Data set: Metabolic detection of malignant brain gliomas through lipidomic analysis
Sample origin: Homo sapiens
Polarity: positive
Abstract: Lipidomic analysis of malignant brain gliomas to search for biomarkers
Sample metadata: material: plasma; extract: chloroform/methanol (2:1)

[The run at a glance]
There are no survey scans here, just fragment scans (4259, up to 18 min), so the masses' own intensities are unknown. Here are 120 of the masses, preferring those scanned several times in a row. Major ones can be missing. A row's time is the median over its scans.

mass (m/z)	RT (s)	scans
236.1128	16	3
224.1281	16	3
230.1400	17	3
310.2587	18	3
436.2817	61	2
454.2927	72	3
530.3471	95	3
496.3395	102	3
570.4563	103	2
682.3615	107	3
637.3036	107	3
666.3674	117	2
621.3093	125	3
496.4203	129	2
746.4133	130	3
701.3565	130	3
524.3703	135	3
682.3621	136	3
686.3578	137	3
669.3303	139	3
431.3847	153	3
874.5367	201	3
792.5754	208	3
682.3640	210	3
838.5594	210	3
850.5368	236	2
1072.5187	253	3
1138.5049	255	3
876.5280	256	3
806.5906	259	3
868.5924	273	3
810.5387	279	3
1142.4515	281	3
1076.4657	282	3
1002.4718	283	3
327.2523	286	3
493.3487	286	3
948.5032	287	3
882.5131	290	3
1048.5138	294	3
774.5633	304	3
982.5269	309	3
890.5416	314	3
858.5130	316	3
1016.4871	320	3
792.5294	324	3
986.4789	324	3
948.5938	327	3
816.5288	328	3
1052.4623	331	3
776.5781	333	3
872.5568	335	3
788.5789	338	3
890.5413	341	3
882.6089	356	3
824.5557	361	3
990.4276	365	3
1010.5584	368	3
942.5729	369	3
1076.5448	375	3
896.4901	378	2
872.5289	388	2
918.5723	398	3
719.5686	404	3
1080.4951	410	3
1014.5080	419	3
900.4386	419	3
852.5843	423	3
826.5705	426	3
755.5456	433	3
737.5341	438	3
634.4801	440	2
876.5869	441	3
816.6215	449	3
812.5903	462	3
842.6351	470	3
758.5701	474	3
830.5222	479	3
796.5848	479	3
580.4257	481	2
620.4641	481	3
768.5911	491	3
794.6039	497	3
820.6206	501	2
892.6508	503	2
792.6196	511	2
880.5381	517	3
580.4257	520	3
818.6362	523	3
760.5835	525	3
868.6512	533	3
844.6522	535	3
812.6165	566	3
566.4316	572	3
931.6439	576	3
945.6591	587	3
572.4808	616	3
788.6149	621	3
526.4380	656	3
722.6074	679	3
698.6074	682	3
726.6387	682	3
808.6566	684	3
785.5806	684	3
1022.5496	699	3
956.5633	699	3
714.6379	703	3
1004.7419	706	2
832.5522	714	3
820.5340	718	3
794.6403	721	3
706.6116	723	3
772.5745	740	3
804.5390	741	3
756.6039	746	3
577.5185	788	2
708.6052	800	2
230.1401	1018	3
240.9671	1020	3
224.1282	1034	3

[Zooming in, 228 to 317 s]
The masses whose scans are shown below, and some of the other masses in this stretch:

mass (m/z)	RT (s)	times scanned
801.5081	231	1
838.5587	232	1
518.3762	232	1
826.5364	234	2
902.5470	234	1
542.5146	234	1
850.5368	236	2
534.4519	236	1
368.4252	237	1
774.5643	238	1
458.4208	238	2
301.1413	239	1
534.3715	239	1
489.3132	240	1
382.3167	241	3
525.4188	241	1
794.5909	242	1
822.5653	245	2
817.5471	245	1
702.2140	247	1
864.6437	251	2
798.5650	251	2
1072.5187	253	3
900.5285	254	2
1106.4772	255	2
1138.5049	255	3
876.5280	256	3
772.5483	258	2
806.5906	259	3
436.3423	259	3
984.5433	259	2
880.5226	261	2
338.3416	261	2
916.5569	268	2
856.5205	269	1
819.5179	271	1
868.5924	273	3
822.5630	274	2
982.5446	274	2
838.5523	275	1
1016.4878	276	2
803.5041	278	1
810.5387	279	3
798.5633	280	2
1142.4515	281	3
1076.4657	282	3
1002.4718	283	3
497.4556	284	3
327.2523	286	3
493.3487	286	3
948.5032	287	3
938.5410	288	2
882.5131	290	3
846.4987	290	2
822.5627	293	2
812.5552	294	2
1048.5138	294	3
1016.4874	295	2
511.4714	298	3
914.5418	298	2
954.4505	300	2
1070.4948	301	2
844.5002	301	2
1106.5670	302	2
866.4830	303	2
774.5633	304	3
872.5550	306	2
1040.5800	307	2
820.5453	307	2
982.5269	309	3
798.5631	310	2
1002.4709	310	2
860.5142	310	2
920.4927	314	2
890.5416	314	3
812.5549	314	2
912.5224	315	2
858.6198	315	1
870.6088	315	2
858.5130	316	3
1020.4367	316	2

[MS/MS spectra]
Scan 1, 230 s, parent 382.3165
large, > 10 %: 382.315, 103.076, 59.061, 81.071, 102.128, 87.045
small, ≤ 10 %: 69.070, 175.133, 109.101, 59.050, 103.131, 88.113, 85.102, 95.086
Formula candidates: C20H40N5O2+ 0.36. Small ions: 109.101 C8H13+, 102.128 C6H16N+, 95.086 C7H11+, 88.113 C5H14N+, 87.045 C4H7O2+, 85.102 C6H13+, 81.071 C6H9+, 69.070 C5H9+, 59.061 C2H7N2+, 59.050 C3H7O+.

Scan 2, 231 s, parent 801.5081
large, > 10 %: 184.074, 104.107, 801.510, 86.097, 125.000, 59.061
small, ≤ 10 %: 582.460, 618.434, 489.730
Small ions: 104.107 C5H14NO+, 86.097 C5H12N+, 59.061 C2H7N2+. Often a marker: 104.107 (choline); isomers are possible.

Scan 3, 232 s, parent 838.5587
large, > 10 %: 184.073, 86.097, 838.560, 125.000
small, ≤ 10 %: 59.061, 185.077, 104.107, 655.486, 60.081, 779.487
Ion formula probably C44H82NNaO10P+. This ion alone may not settle the call. Confidence 0.70.
Annotated peaks: 60.081 = C3H10N+; 86.097 = C5H12N+; 104.107 = C5H14NO+; 838.560 = precursor

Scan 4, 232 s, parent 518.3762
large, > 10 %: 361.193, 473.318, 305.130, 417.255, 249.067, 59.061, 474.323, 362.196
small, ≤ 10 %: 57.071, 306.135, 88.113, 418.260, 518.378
Precursor loses C2H7N to 473.318. Small ions: 88.113 C5H14N+, 59.061 C2H7N2+, 57.071 C4H9+.

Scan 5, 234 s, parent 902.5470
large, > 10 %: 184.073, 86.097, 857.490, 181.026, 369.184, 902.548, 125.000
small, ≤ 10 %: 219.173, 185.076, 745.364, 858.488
Precursor loses C2H7N to 857.490. Small ions: 86.097 C5H12N+.

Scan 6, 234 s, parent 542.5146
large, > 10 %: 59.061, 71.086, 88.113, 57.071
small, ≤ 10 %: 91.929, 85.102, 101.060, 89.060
Small ions: 88.113 C5H14N+, 71.086 C5H11+, 59.061 C2H7N2+, 57.071 C4H9+.

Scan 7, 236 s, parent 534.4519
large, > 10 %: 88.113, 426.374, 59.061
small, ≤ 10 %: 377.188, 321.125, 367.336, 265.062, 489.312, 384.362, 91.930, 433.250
Small ions: 88.113 C5H14N+, 59.061 C2H7N2+.

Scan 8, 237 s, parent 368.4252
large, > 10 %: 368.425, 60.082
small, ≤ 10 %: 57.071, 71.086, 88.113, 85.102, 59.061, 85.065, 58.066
Likely docosyl(trimethyl)azanium, CCCCCCCCCCCCCCCCCCCCCC[N+](C)(C)C or a close isomer (C25H54N, [M]+). Confidence 0.77.
Annotated peaks: 57.071 = C4H9+; 58.066 = C3H8N+; 60.082 = C3H10N+; 71.086 = C5H11+; 85.102 = C6H13+; 88.113 = C5H14N+; 368.425 = precursor

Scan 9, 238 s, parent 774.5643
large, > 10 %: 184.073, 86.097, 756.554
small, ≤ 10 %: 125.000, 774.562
Ion C42H81NO9P+, likely [M+H]+ of C42H80NO9P; structure open. Confidence 0.86.
Annotated peaks: 86.097 = C5H12N+; 125.000 = C2H6O4P+; 756.554 = C42H79NO8P+ (H2O lost); 774.562 = precursor

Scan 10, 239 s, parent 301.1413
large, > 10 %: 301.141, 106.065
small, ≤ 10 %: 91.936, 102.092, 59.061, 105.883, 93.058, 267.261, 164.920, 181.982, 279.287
Small ions: 106.065 C7H8N+, 59.061 C2H7N2+.

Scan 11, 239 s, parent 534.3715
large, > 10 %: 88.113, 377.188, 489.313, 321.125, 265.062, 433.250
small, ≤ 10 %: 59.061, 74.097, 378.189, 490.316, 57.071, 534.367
Precursor loses C2H7N to 489.313. Small ions: 88.113 C5H14N+, 74.097 C4H12N+, 59.061 C2H7N2+.

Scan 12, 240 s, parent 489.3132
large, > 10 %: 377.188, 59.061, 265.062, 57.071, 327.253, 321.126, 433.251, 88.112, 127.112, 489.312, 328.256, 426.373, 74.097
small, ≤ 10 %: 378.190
Ion C29H46O4P+, likely [M+H]+ of C29H45O4P; structure open. This scan alone may not settle the call. Confidence 0.89.
Annotated peaks: 57.071 = C4H9+; 127.112 = C8H15O+; 265.062 = C13H14O4P+; 321.126 = C17H22O4P+; 377.188 = C21H30O4P+; 433.251 = C25H38O4P+ (C4H8 lost); 489.312 = precursor

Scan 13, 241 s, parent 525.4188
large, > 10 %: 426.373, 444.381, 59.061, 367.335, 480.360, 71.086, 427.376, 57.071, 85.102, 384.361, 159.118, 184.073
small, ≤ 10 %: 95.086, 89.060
Small ions: 159.118 C12H15+, 95.086 C7H11+, 89.060 C4H9O2+, 85.102 C6H13+, 71.086 C5H11+, 59.061 C2H7N2+, 57.071 C4H9+.

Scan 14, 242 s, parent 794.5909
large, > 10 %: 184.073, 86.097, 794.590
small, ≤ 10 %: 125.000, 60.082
A weak lead: PC O-34:1;O3, C42H84NO10P, [M+H]+. Confidence 0.67.
Annotated peaks: 86.097 = C5H12N+; 125.000 = C2H6O4P+; 794.590 = precursor

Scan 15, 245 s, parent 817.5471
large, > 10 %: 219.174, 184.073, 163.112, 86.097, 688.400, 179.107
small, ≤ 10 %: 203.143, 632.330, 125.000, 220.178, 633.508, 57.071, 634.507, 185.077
Small ions: 86.097 C5H12N+, 57.071 C4H9+.

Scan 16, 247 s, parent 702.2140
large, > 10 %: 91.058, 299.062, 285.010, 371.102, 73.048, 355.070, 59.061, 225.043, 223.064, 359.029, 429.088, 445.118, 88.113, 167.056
Likely siloxane background ion. Confidence 0.95.

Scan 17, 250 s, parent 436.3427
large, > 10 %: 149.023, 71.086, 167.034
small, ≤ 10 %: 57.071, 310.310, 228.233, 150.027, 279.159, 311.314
Ion C26H46NO4+, likely [M+NH4]+ of C26H42O4; structure open. Confidence 0.92. Class: Benzene and substituted derivatives.
Possible structures for C26H42O4 [M+NH4]+ (probability): Dinonyl phthalate, CCCCCCCCCOC(=O)c1ccccc1C(=O)OCCCCCCCCC: 11%; Octyl decyl phthalate, CCCCCCCCCCOC(=O)c1ccccc1C(=O)OCCCCCCCC: 5%; 1-O-heptyl 2-O-undecyl benzene-1,2-dicarboxylate, CCCCCCCCCCCOC(=O)c1ccccc1C(=O)OCCCCCCC: 4%; bis(2-ethylheptyl) benzene-1,2-dicarboxylate, CCCCCC(CC)COC(=O)c1ccccc1C(=O)OCC(CC)CCCCC: 3%; not listed: 77%
Annotated peaks: 57.071 = C4H9+; 71.086 = C5H11+; 149.023 = C8H5O3+; 167.034 = C8H7O4+; 228.233 = C14H30NO+; 279.159 = C16H23O4+; 310.310 = C20H40NO+

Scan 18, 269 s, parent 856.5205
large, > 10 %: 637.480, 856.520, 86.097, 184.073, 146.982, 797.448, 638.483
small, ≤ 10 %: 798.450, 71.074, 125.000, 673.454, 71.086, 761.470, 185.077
Precursor loses C3H9N to 797.448. Small ions: 86.097 C5H12N+, 71.086 C5H11+.

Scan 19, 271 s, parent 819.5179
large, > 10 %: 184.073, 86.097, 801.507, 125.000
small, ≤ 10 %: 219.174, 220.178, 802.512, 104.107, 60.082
Precursor loses H2O to 801.507. Small ions: 86.097 C5H12N+.

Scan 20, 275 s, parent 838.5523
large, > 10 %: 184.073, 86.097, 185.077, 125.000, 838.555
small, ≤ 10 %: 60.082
Ion formula probably C44H82NNaO10P+. This ion alone may not settle the call. Confidence 0.75.
Annotated peaks: 86.097 = C5H12N+; 838.555 = precursor

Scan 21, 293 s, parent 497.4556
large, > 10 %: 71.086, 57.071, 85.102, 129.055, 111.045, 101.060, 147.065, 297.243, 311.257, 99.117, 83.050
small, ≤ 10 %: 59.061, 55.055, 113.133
Ion formula C31H61O4+; adduct and structure open. Confidence 0.99. Class: Fatty Acyls.
Annotated peaks: 55.055 = C4H7+; 57.071 = C4H9+; 71.086 = C5H11+; 83.050 = C5H7O+; 85.102 = C6H13+; 99.117 = C7H15+; 101.060 = C5H9O2+; 111.045 = C6H7O2+; 129.055 = C6H9O3+; 147.065 = C6H11O4+; 297.243 = C18H33O3+; 311.257 = C19H35O3+

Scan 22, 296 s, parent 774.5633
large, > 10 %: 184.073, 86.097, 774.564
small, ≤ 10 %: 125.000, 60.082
Ion formula C42H81NO9P+; adduct and structure open. Confidence 0.95. Class: Glycerophospholipids.
Annotated peaks: 86.097 = C5H12N+; 125.000 = C2H6O4P+; 774.564 = precursor

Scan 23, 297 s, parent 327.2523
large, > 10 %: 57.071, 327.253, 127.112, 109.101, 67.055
Ion formula C19H35O4+; adduct and structure open. May be an in-source fragment. Confidence 0.99.
Annotated peaks: 57.071 = C4H9+; 67.055 = C5H7+; 109.101 = C8H13+; 127.112 = C8H15O+; 327.253 = precursor

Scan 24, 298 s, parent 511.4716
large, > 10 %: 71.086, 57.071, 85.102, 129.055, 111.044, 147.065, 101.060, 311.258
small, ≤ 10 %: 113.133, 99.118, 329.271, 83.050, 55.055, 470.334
Ion formula C32H63O4+; adduct and structure open. Confidence 0.99.
Annotated peaks: 57.071 = C4H9+; 71.086 = C5H11+; 83.050 = C5H7O+; 85.102 = C6H13+; 99.118 = C7H15+; 101.060 = C5H9O2+; 111.044 = C6H7O2+; 113.133 = C8H17+; 129.055 = C6H9O3+; 147.065 = C6H11O4+; 311.258 = C19H35O3+; 329.271 = C19H37O4+

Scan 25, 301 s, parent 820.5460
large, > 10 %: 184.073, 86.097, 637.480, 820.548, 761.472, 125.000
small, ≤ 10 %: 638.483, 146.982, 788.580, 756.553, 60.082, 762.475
Ion formula C44H80NNaO9P+; adduct and structure open. Confidence 0.93. Class: Glycerophospholipids. This ion alone may not settle the call.
Annotated peaks: 86.097 = C5H12N+; 146.982 = C2H5NaO4P+; 761.472 = C41H71NaO9P+ (C3H9N lost); 820.548 = precursor

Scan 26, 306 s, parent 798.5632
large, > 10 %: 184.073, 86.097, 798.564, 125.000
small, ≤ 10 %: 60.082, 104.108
[M+H]+ of PC 36:4;O, C44H80NO9P. Confidence 0.97.
Annotated peaks: 60.082 = C3H10N+; 86.097 = C5H12N+; 125.000 = C2H6O4P+; 798.564 = precursor

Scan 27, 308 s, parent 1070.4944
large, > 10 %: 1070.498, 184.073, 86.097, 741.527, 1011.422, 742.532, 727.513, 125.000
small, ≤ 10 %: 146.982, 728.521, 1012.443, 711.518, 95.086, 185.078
Precursor loses C3H9N to 1011.422. Small ions: 95.086 C7H11+, 86.097 C5H12N+.

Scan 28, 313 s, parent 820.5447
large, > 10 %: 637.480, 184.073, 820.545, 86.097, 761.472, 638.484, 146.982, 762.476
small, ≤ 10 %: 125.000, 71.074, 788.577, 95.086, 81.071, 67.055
Appears at about the same time as scan 26, and together they fit one molecule, C44H80NO9P, as [M+H]+ there and [M+Na]+ here. That would make the ion C44H80NNaO9P+.
Annotated peaks: 67.055 = C5H7+; 81.071 = C6H9+; 86.097 = C5H12N+; 95.086 = C7H11+; 146.982 = C2H5NaO4P+; 761.472 = C41H71NaO9P+ (C3H9N lost); 820.545 = precursor

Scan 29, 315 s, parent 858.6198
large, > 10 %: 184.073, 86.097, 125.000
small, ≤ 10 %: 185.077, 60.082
Ion formula probably C47H89NO10P+. Confidence 0.50.
Annotated peaks: 86.097 = C5H12N+; 125.000 = C2H6O4P+

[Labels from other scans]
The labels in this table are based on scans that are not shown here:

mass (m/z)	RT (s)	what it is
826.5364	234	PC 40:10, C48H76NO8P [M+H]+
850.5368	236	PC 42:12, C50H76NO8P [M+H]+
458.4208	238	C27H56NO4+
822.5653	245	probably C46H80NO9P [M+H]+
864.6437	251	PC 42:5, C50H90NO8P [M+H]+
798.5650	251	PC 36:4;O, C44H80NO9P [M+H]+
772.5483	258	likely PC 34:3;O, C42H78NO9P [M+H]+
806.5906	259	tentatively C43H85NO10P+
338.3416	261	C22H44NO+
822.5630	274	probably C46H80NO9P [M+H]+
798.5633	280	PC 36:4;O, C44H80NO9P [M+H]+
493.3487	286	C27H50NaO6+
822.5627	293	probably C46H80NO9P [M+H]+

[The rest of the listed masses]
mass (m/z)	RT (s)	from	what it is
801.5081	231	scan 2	no label
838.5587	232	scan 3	tentatively C44H82NNaO10P+
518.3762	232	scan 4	no label
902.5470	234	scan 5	no label
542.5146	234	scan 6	no label
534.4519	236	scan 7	no label
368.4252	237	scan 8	likely docosyl(trimethyl)azanium or an isomer, C25H54N [M]+, usually a lab contaminant
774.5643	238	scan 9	probably C42H80NO9P [M+H]+
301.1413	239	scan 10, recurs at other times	no label (perhaps background, or a peak's tail)
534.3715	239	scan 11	no label
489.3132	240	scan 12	probably C29H45O4P [M+H]+
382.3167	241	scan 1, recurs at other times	no label (perhaps background, or a peak's tail)
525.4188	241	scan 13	no label
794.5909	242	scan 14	tentatively PC O-34:1;O3, C42H84NO10P [M+H]+
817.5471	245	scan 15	no label
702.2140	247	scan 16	probably a siloxane background ion
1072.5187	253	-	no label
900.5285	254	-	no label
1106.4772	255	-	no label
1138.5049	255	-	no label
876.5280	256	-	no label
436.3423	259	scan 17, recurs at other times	probably C26H42O4 [M+NH4]+ (perhaps background, or a peak's tail)
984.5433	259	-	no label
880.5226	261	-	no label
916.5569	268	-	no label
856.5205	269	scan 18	no label
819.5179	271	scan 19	no label
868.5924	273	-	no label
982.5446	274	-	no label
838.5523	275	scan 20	tentatively C44H82NNaO10P+
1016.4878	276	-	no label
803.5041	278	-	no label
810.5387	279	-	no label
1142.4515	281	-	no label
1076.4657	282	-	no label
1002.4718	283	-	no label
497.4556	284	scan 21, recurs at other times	C31H61O4+ (perhaps background, or a peak's tail)
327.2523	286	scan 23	C19H35O4+
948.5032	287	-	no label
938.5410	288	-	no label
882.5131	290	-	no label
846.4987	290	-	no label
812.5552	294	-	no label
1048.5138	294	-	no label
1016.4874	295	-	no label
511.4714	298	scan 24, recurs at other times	C32H63O4+ (perhaps background, or a peak's tail)
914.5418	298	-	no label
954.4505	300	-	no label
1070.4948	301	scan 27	no label
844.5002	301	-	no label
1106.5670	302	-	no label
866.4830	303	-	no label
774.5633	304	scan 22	C42H81NO9P+
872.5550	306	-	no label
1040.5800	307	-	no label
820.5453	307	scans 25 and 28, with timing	probably [M+Na]+ of the molecule that gives 798.5631 (PC 36:4;O)
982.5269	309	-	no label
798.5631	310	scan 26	PC 36:4;O, C44H80NO9P [M+H]+
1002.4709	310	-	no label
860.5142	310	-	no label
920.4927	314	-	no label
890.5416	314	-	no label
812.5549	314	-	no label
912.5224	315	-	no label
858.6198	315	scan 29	tentatively C47H89NO10P+
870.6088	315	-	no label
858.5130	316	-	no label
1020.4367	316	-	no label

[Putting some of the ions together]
- At 310 s, 2 masses probably come from one molecule, PC 36:4;O (C44H80NO9P): 798.5631 [M+H]+ and 820.5453 [M+Na]+.